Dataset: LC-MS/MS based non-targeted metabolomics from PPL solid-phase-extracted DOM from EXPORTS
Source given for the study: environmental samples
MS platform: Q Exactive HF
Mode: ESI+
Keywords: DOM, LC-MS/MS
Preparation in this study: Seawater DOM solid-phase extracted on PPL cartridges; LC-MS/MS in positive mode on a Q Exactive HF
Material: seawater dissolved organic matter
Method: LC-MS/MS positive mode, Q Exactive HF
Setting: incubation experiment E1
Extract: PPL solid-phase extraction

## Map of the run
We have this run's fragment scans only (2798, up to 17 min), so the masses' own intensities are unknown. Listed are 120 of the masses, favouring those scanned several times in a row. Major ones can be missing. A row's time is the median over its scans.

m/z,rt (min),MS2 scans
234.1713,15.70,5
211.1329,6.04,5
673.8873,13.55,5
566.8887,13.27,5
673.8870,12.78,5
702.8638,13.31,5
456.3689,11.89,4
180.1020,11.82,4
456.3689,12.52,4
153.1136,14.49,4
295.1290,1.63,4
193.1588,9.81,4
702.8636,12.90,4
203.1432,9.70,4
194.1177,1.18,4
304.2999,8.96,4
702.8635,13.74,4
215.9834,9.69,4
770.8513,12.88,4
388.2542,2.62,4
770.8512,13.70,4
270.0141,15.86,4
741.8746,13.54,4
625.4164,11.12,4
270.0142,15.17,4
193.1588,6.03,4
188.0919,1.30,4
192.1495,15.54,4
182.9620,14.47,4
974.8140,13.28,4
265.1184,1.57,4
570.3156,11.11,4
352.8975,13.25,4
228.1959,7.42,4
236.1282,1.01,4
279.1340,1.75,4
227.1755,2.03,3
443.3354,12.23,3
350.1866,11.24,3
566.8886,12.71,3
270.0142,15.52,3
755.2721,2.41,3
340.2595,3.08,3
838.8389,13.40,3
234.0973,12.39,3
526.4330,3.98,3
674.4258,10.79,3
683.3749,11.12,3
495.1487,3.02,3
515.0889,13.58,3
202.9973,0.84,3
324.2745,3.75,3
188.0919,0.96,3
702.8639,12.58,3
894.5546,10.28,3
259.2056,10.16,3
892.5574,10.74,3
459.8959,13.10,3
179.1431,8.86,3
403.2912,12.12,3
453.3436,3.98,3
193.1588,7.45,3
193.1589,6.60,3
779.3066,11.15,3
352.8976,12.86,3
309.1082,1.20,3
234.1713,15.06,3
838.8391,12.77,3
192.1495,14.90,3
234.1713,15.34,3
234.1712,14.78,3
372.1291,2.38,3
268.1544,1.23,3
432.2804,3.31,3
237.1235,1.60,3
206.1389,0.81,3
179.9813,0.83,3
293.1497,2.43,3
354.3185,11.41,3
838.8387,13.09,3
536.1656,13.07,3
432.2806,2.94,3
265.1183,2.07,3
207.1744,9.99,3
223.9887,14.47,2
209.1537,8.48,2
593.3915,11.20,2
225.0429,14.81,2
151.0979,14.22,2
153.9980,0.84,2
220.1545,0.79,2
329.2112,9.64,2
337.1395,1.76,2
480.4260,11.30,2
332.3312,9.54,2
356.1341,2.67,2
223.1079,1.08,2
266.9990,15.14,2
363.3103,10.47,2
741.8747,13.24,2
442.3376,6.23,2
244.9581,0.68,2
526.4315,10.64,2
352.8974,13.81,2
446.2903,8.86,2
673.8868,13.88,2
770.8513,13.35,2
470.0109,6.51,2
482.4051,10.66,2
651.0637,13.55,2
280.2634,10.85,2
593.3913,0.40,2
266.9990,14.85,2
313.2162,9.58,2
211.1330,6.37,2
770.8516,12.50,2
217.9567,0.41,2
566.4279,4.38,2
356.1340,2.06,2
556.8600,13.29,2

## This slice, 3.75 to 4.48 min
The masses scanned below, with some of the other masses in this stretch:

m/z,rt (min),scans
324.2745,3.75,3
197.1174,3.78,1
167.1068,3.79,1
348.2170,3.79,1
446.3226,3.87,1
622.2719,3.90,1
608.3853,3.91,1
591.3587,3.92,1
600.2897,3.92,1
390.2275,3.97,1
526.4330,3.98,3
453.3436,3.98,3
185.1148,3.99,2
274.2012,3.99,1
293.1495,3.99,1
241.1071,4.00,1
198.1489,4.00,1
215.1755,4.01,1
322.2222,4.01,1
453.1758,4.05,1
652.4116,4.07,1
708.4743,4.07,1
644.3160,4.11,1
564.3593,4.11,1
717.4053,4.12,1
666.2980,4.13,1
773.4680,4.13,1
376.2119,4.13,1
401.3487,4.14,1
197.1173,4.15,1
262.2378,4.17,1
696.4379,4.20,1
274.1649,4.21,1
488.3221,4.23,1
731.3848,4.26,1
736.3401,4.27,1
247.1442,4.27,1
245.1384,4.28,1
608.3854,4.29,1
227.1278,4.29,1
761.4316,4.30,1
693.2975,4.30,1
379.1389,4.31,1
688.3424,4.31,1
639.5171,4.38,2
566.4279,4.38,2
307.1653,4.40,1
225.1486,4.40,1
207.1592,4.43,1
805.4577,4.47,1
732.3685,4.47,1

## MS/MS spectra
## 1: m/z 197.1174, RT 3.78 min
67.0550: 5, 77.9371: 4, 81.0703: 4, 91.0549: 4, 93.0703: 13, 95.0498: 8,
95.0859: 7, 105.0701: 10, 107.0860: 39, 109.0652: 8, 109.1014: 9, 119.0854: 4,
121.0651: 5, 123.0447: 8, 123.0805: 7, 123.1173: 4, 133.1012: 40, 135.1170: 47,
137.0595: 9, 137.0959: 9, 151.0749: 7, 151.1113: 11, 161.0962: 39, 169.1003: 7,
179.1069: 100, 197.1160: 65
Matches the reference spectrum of Loliolide. Formula C11H16O3, ion [M+H]+, structure C1(C)(C)CC(O)CC2(C)OC(=O)C=C12.
Peaks: 197.1160 C11H17O3+ precursor; 179.1069 C11H15O2+ (loss of H2O); 161.0962 C11H13O+ (loss of 2 H2O); 151.1113 C10H15O+ (loss of CH2O2); 151.0749 C9H11O2+ (loss of C2H6O); 137.0959 C9H13O+ (loss of C2H4O2); 137.0595 C8H9O2+ (loss of C3H8O); 135.1170 C10H15+ (loss of CH2O3); 133.1012 C10H13+ (loss of CH2O2 + H2O); 123.1173 C9H15+ (loss of C2H2O3); 123.0805 C8H11O+ (loss of C3H6O2); 123.0447 C7H7O2+ (loss of C4H10O); 121.0651 C8H9O+ (loss of C3H8O2); 119.0854 C9H11+ (loss of C2H6O3); 109.1014 C8H13+ (loss of C3H4O3); 109.0652 C7H9O+ (loss of C4H8O2); 107.0860 C8H11+ (loss of C3H6O3); 105.0701 C8H9+ (loss of C3H8O3); 95.0859 C7H11+ (loss of C4H6O3); 95.0498 C6H7O+ (loss of C5H10O2); 93.0703 C7H9+ (loss of C4H8O3); 91.0549 C7H7+ (loss of C4H10O3); 81.0703 C6H9+ (loss of C5H8O3)

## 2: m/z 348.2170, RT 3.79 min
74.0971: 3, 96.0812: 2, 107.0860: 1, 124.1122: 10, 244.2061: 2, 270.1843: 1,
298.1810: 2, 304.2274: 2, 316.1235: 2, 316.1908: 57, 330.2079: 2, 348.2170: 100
C20H30NO4+; most likely C20H29NO4 as [M+H]+. No structure assigned.
Peaks: 348.2170 C20H30NO4+ precursor; 316.1908 C19H26NO3+ (loss of CH4O); 124.1122 C8H14N+; 74.0971 C4H12N+

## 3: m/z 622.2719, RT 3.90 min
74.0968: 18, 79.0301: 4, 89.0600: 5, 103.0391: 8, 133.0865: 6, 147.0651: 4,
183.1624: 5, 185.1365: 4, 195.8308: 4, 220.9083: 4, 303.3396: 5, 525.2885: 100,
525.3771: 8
Tentative composition C22H49NNaO15S+. This ion alone may not settle the call.
Peaks: 525.2885 C22H46NaO12+ (loss of H3NO3S); 185.1365 C11H21S+; 147.0651 C6H11O4+; 133.0865 C6H13O3+; 103.0391 C4H7O3+; 89.0600 C4H9O2+; 74.0968 C4H12N+

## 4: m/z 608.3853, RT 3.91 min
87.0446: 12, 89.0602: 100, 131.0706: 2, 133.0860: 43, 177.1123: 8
C26H54O14, [M+NH4]+: HO-PEG13-OH or an isomer (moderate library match). OCCOCCOCCOCCOCCOCCOCCOCCOCCOCCOCCOCCOCCO.
Peaks: 177.1123 C8H17O4+; 133.0860 C6H13O3+; 89.0602 C4H9O2+; 87.0446 C4H7O2+

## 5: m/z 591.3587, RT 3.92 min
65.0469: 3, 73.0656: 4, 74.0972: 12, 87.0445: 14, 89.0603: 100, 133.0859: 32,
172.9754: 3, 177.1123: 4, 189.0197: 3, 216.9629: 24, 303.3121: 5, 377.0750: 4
Comes out with scan 4, and the two masses fit one molecule, C26H54O14, as [M+NH4]+ there and [M+H]+ here. Best structure, with high confidence: HO-PEG13-OH, OCCOCCOCCOCCOCCOCCOCCOCCOCCOCCOCCOCCOCCO (C26H54O14, [M+H]+).
Peaks: 133.0859 C6H13O3+ (*CCOCCOCCO); 89.0603 C4H9O2+ (*CCOCCO); 87.0445 C4H7O2+
Structure candidates for C26H54O14 [M+H]+, most likely first: HO-PEG13-OH, OCCOCCOCCOCCOCCOCCOCCOCCOCCOCCOCCOCCOCCO, p=93%; not listed, p=7%

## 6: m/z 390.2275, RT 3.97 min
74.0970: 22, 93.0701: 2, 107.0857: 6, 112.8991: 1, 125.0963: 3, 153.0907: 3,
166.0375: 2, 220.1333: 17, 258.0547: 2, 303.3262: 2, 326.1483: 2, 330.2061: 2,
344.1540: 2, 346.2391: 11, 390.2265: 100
The ion is C22H32NO5+.
Peaks: 390.2265 C22H32NO5+ precursor; 346.2391 C21H32NO3+ (loss of CO2); 220.1333 C13H18NO2+ (loss of C9H14O3); 153.0907 C9H13O2+; 125.0963 C8H13O+; 107.0857 C8H11+; 93.0701 C7H9+; 74.0970 C4H12N+

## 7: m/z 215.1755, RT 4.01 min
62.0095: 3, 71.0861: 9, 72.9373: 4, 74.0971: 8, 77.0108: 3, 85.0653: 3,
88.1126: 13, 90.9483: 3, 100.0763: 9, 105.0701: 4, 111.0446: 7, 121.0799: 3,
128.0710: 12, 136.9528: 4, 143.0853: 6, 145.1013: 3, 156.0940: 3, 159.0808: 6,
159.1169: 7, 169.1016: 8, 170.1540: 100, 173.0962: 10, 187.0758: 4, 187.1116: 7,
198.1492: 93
C11H23N2O2+; most likely C11H22N2O2 as [M+H]+. No structure assigned.
Peaks: 198.1492 C11H20NO2+ (loss of NH3); 170.1540 C10H20NO+ (loss of CH3NO); 128.0710 C6H10NO2+ (loss of C5H13N); 111.0446 C6H7O2+; 100.0763 C5H10NO+ (loss of C6H13NO); 88.1126 C5H14N+ (loss of C6H9NO2); 74.0971 C4H12N+ (loss of C7H11NO2); 71.0861 C5H11+ (loss of C6H12N2O2)
Structure candidates for C11H22N2O2 [M+H]+, most likely first: N'-pentylhexanediamide, CCCCCNC(=O)CCCCC(N)=O, p=38%; CCC(C)CNC(=O)CCCCC(N)=O (in silico), p=7%; N'-(3-methylbutyl)hexanediamide, CC(C)CCNC(=O)CCCCC(N)=O, p=4%; not listed, p=51%

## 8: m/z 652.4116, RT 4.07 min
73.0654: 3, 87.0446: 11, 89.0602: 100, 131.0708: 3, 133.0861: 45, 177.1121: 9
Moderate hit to HO-PEG14-OH, O(CCOCCOCCOCCOCCOCCO)CCOCCOCCOCCOCCOCCOCCOCCO; C28H58O15 as [M+NH4]+. The formula is firmer than the structure.
Peaks: 177.1121 C8H17O4+; 133.0861 C6H13O3+; 131.0708 C6H11O3+; 89.0602 C4H9O2+; 87.0446 C4H7O2+; 73.0654 C4H9O+

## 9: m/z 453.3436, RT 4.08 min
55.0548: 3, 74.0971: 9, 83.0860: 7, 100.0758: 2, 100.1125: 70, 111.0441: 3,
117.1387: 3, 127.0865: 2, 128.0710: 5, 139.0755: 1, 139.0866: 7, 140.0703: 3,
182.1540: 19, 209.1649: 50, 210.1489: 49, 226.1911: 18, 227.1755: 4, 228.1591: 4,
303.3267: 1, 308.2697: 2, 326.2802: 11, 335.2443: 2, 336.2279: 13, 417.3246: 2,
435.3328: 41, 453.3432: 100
The ion is C24H45N4O4+. Class: Lactams.
Peaks: 453.3432 C24H45N4O4+ precursor; 326.2802 C18H36N3O2+ (loss of C6H9NO2); 227.1755 C12H23N2O2+; 226.1911 C12H24N3O+; 210.1489 C12H20NO2+; 209.1649 C12H21N2O+; 182.1540 C11H20NO+; 140.0703 C7H10NO2+; 139.0866 C7H11N2O+; 128.0710 C6H10NO2+; 117.1387 C6H17N2+; 111.0441 C6H7O2+; 100.1125 C6H14N+; 83.0860 C6H11+; 74.0971 C4H12N+

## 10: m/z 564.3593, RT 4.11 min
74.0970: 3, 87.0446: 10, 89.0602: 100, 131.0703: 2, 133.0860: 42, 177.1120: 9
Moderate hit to dodecaethylene glycol, OCCOCCOCCOCCOCCOCCOCCOCCOCCOCCOCCOCCO; C24H50O13 as [M+NH4]+. The formula is firmer than the structure.
Peaks: 177.1120 C8H17O4+; 133.0860 C6H13O3+; 131.0703 C6H11O3+; 89.0602 C4H9O2+; 87.0446 C4H7O2+

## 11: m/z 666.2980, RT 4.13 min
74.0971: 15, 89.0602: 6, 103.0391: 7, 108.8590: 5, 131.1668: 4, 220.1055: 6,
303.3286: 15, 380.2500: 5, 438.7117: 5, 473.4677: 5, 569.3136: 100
Tentative composition C24H53NNaO16S+. This ion alone may not settle the call.

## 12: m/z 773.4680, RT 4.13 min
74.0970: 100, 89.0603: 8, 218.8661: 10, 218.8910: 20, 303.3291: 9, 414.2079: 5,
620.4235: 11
By mass alone: 89.0603 C4H9O2+, 74.0970 C4H12N+.

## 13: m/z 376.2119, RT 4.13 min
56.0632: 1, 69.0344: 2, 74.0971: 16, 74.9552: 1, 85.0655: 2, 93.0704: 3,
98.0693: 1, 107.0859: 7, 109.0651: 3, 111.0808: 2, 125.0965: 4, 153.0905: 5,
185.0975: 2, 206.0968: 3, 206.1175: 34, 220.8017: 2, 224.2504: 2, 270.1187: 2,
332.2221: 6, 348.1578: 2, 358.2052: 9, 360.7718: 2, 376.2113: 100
The ion is C21H30NO5+.
Peaks: 376.2113 C21H30NO5+ precursor; 332.2221 C20H30NO3+ (loss of CO2); 206.1175 C12H16NO2+ (loss of C9H14O3); 206.0968 C15H12N+; 185.0975 C13H13O+ (loss of C8H17NO4); 153.0905 C9H13O2+; 125.0965 C8H13O+; 111.0808 C7H11O+; 109.0651 C7H9O+; 107.0859 C8H11+; 93.0704 C7H9+; 85.0655 C5H9O+; 74.0971 C4H12N+; 69.0344 C4H5O+

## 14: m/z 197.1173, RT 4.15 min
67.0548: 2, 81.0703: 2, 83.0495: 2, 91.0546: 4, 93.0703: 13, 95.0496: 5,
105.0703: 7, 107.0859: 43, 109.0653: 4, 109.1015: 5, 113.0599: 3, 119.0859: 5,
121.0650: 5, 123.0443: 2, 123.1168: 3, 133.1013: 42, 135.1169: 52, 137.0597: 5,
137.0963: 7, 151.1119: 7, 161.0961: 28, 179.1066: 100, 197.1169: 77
[M+H]+, C11H16O3, CC1(C)CC(O)CC2(C)OC(=O)C=C12, Loliolide [level 2].
Peaks: 197.1169 C11H17O3+ precursor; 179.1066 C11H15O2+ (loss of H2O); 161.0961 C11H13O+ (loss of 2 H2O); 151.1119 C10H15O+ (loss of CH2O2); 137.0963 C9H13O+ (loss of C2H4O2); 137.0597 C8H9O2+ (loss of C3H8O); 135.1169 C10H15+ (loss of CH2O3); 133.1013 C10H13+ (loss of CH2O2 + H2O); 123.1168 C9H15+ (loss of C2H2O3); 123.0443 C7H7O2+ (loss of C4H10O); 121.0650 C8H9O+ (loss of C3H8O2); 119.0859 C9H11+ (loss of C2H6O3); 113.0599 C6H9O2+ (loss of C5H8O); 109.1015 C8H13+ (loss of C3H4O3); 109.0653 C7H9O+ (loss of C4H8O2); 107.0859 C8H11+ (loss of C3H6O3); 105.0703 C8H9+ (loss of C3H8O3); 95.0496 C6H7O+ (loss of C5H10O2); 93.0703 C7H9+ (loss of C4H8O3); 91.0546 C7H7+ (loss of C4H10O3); 83.0495 C5H7O+ (loss of C6H10O2); 81.0703 C6H9+ (loss of C5H8O3)

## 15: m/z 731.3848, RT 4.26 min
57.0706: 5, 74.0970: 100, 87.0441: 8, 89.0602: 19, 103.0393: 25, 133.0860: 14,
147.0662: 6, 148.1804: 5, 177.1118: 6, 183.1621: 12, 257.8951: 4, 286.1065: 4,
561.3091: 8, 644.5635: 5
By mass alone: 133.0860 C6H13O3+, 103.0393 C4H7O3+, 89.0602 C4H9O2+, 87.0441 C4H7O2+, 74.0970 C4H12N+. Often a marker: 89.0602 (polyethylene glycol unit); isomers are possible.

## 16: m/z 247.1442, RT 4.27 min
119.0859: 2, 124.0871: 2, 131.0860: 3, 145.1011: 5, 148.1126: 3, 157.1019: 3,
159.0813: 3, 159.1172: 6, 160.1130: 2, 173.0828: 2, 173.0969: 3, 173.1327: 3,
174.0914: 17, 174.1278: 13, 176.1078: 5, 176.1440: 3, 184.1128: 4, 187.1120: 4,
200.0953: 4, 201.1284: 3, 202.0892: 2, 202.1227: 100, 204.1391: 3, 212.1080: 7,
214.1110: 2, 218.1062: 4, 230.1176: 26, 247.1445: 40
The ion is C14H19N2O2+.
Peaks: 247.1445 C14H19N2O2+ precursor; 230.1176 C14H16NO2+ (loss of NH3); 212.1080 C14H14NO+ (loss of H2O + NH3); 202.1227 C13H16NO+ (loss of CH3NO); 187.1120 C13H15O+ (loss of CH4N2O); 176.1078 C11H14NO+ (loss of C3H5NO); 174.1278 C12H16N+ (loss of C2H3NO2); 174.0914 C11H12NO+ (loss of C3H7NO); 159.1172 C12H15+ (loss of C2H4N2O2); 145.1011 C11H13+ (loss of C3H6N2O2)

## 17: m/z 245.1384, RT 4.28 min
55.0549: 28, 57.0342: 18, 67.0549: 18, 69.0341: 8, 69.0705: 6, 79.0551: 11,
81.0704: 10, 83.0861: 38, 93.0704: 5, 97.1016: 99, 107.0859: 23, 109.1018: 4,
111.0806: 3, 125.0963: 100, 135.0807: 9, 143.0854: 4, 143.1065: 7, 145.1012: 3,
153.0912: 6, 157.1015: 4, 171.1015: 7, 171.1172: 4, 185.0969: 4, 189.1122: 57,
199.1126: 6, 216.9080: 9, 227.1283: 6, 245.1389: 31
The ion is C12H21O5+.
Peaks: 245.1389 C12H21O5+ precursor; 227.1283 C12H19O4+ (loss of H2O); 189.1122 C9H17O4+ (loss of C3H4O); 171.1015 C9H15O3+ (loss of C3H6O2); 153.0912 C9H13O2+ (loss of C3H8O3); 143.1065 C8H15O2+ (loss of C4H6O3); 143.0854 C11H11+; 135.0807 C9H11O+; 125.0963 C8H13O+ (loss of C4H8O4); 107.0859 C8H11+ (loss of C4H10O5); 97.1016 C7H13+ (loss of C5H8O5); 93.0704 C7H9+ (loss of C5H12O5); 83.0861 C6H11+ (loss of C6H10O5); 81.0704 C6H9+ (loss of C6H12O5); 79.0551 C6H7+ (loss of C6H14O5); 69.0705 C5H9+ (loss of C7H12O5); 69.0341 C4H5O+ (loss of C8H16O4); 67.0549 C5H7+ (loss of C7H14O5); 57.0342 C3H5O+ (loss of C9H16O4); 55.0549 C4H7+ (loss of C8H14O5)

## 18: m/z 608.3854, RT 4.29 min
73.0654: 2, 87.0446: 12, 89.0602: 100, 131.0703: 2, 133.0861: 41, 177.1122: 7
Best structure, with high confidence: HO-PEG13-OH, OCCOCCOCCOCCOCCOCCOCCOCCOCCOCCOCCOCCOCCO (C26H54O14, [M+NH4]+).
Peaks: 177.1122 C8H17O4+ (*CCOCCOCCOCCO); 133.0861 C6H13O3+ (*CCOCCOCCO); 89.0602 C4H9O2+ (*CCOCCO); 87.0446 C4H7O2+
Structure candidates for C26H54O14 [M+NH4]+, most likely first: HO-PEG13-OH, OCCOCCOCCOCCOCCOCCOCCOCCOCCOCCOCCOCCOCCO, p=97%; not listed, p=3%

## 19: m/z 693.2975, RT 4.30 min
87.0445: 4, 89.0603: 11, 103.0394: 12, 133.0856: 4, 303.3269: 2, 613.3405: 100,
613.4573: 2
By mass alone: 103.0394 C4H7O3+, 89.0603 C4H9O2+.

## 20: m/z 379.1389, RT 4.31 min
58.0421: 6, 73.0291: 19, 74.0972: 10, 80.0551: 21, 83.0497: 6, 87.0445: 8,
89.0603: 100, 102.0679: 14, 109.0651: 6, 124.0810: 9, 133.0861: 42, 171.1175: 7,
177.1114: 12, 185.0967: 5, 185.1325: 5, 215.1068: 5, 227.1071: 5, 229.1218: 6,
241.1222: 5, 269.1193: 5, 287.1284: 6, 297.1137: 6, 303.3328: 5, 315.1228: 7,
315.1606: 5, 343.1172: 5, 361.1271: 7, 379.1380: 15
C19H23O8+; most likely C19H22O8 as [M+H]+. No structure assigned.
Peaks: 379.1380 C19H23O8+ precursor; 315.1228 C18H19O5+ (loss of CH2O2 + H2O); 297.1137 C18H17O4+; 287.1284 C17H19O4+ (loss of C2H4O4); 241.1222 C16H17O2+ (loss of C3H6O6); 227.1071 C15H15O2+ (loss of C4H8O6); 215.1068 C14H15O2+ (loss of C5H8O6); 185.1325 C14H17+ (loss of C5H6O8); 185.0967 C13H13O+ (loss of C6H10O7); 171.1175 C13H15+; 133.0861 C6H13O3+; 109.0651 C7H9O+; 89.0603 C4H9O2+; 87.0445 C4H7O2+; 83.0497 C5H7O+; 73.0291 C3H5O2+

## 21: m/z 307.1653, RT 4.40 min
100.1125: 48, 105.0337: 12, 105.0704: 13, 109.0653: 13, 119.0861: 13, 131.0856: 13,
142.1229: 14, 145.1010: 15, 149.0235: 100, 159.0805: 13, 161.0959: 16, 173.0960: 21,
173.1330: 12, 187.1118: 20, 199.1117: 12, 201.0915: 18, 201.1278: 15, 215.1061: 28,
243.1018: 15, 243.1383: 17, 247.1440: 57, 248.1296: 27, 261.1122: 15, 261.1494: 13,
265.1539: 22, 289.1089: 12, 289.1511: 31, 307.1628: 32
C16H23N2O4+; most likely C16H22N2O4 as [M+H]+. No structure assigned. Class: Benzene and substituted derivatives.
Peaks: 307.1628 C16H23N2O4+ precursor; 261.1122 C15H17O4+ (loss of CH6N2); 248.1296 C14H18NO3+ (loss of C2H5NO); 247.1440 C14H19N2O2+ (loss of C2H4O2); 243.1018 C15H15O3+; 201.1278 C14H17O+ (loss of C2H6N2O3); 201.0915 C13H13O2+ (loss of C3H10N2O2); 199.1117 C14H15O+ (loss of C2H8N2O3); 187.1118 C13H15O+ (loss of C3H8N2O3); 173.1330 C13H17+ (loss of C3H6N2O4); 173.0960 C12H13O+ (loss of C4H10N2O3); 161.0959 C11H13O+ (loss of C5H10N2O3); 159.0805 C11H11O+ (loss of C5H12N2O3); 149.0235 C8H5O3+ (loss of C8H18N2O); 145.1010 C11H13+ (loss of C5H10N2O4); 142.1229 C8H16NO+ (loss of C8H7NO3); 131.0856 C10H11+ (loss of C6H12N2O4); 119.0861 C9H11+ (loss of C7H12N2O4); 109.0653 C7H9O+ (loss of C9H14N2O3); 105.0704 C8H9+; 105.0337 C7H5O+; 100.1125 C6H14N+

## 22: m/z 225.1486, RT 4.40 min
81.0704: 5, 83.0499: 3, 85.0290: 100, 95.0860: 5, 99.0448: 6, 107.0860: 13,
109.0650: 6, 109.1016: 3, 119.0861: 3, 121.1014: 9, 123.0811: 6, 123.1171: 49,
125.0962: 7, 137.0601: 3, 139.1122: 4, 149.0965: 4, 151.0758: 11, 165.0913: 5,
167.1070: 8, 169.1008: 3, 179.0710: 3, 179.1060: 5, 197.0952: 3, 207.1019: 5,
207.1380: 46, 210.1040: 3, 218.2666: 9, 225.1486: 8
The ion is C13H21O3+.
Peaks: 225.1486 C13H21O3+ precursor; 207.1380 C13H19O2+ (loss of H2O); 167.1070 C10H15O2+ (loss of C3H6O); 165.0913 C10H13O2+ (loss of C3H8O); 151.0758 C9H11O2+ (loss of C4H10O); 149.0965 C10H13O+ (loss of C3H8O2); 139.1122 C9H15O+ (loss of C4H6O2); 125.0962 C8H13O+ (loss of C5H8O2); 123.1171 C9H15+ (loss of C4H6O3); 123.0811 C8H11O+ (loss of C5H10O2); 121.1014 C9H13+ (loss of C4H8O3); 109.0650 C7H9O+ (loss of C6H12O2); 107.0860 C8H11+ (loss of C5H10O3); 99.0448 C5H7O2+ (loss of C8H14O); 95.0860 C7H11+ (loss of C6H10O3); 85.0290 C4H5O2+ (loss of C9H16O); 81.0704 C6H9+ (loss of C7H12O3)

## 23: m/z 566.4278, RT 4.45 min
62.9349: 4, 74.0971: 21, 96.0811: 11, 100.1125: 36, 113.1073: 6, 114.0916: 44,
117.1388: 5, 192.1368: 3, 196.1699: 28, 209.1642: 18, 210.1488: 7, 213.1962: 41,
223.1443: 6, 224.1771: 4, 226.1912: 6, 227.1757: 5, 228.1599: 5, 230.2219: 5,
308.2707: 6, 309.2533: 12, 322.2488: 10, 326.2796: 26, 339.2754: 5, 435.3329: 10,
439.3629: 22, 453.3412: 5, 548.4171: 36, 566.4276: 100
C30H56N5O5+; most likely C30H55N5O5 as [M+H]+. No structure assigned.
Peaks: 566.4276 C30H56N5O5+ precursor; 548.4171 C30H54N5O4+ (loss of H2O); 322.2488 C18H32N3O2+; 309.2533 C16H31N5O+•; 308.2707 C18H34N3O+; 228.1599 C12H22NO3+; 227.1757 C12H23N2O2+; 226.1912 C12H24N3O+; 224.1771 C12H22N3O+; 223.1443 C12H19N2O2+; 213.1962 C12H25N2O+; 210.1488 C12H20NO2+; 209.1642 C10H19N5+•; 196.1699 C12H22NO+; 117.1388 C6H17N2+; 114.0916 C6H12NO+; 113.1073 C6H13N2+; 100.1125 C6H14N+; 96.0811 C6H10N+; 74.0971 C4H12N+

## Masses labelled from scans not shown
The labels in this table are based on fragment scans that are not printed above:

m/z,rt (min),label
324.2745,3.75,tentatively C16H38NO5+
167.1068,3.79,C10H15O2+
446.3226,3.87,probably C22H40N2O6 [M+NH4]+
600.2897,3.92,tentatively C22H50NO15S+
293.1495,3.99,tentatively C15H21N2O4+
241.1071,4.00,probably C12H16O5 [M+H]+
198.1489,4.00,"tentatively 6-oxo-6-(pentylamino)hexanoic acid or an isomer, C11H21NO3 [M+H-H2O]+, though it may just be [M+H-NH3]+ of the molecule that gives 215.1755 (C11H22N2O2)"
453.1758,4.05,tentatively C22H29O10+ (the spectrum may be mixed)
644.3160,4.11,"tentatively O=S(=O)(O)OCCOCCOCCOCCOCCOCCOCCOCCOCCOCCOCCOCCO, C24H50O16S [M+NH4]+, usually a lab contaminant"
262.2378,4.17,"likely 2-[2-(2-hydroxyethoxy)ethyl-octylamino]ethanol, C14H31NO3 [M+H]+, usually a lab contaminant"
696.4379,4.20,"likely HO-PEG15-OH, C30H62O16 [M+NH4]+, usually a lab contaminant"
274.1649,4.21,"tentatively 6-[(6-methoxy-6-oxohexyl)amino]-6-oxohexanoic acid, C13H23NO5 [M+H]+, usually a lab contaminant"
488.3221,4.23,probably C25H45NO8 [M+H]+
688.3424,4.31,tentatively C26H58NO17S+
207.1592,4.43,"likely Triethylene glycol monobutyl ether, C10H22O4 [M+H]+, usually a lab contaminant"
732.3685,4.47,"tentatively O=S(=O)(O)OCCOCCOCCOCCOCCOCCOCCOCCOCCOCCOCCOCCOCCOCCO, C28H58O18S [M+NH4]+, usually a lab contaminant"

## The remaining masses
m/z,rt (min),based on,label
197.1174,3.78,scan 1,"putatively Loliolide, C11H16O3 [M+H]+"
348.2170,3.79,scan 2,probably C20H29NO4 [M+H]+
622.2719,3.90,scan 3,tentatively C22H49NNaO15S+
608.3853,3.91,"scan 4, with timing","probably [M+NH4]+ of the molecule that gives 591.3587 (HO-PEG13-OH), usually a lab contaminant"
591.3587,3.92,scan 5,"HO-PEG13-OH, C26H54O14 [M+H]+, usually a lab contaminant"
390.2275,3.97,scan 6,C22H32NO5+
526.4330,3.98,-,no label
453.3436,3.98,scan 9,C24H45N4O4+
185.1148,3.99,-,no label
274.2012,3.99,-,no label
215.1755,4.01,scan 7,probably C11H22N2O2 [M+H]+
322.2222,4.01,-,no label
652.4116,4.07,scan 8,"tentatively HO-PEG14-OH or an isomer, C28H58O15 [M+NH4]+, usually a lab contaminant"
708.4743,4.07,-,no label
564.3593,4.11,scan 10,"tentatively dodecaethylene glycol or an isomer, C24H50O13 [M+NH4]+, usually a lab contaminant"
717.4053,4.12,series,"probably an ethoxylated polymer, in a series 44.026 Da apart in neutral mass"
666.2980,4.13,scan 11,tentatively C24H53NNaO16S+
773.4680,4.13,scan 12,no label
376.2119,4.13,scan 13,C21H30NO5+
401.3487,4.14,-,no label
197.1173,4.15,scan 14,"putatively Loliolide, C11H16O3 [M+H]+"
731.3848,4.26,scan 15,no label
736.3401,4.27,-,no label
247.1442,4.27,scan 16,C14H19N2O2+
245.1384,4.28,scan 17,C12H21O5+
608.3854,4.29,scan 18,"HO-PEG13-OH, C26H54O14 [M+NH4]+, usually a lab contaminant"
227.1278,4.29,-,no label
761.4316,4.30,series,"probably an ethoxylated polymer, in a series 44.026 Da apart in neutral mass"
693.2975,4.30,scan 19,no label
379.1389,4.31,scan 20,probably C19H22O8 [M+H]+
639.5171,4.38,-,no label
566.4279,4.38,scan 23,probably C30H55N5O5 [M+H]+
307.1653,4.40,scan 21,probably C16H22N2O4 [M+H]+
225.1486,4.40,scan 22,C13H21O3+
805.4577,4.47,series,"probably an ethoxylated polymer, in a series 44.026 Da apart in neutral mass"

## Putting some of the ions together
- At 3.92 min, 2 masses probably come from one molecule, HO-PEG13-OH (C26H54O14), usually a lab contaminant: 591.3587 [M+H]+ and 608.3853 [M+NH4]+.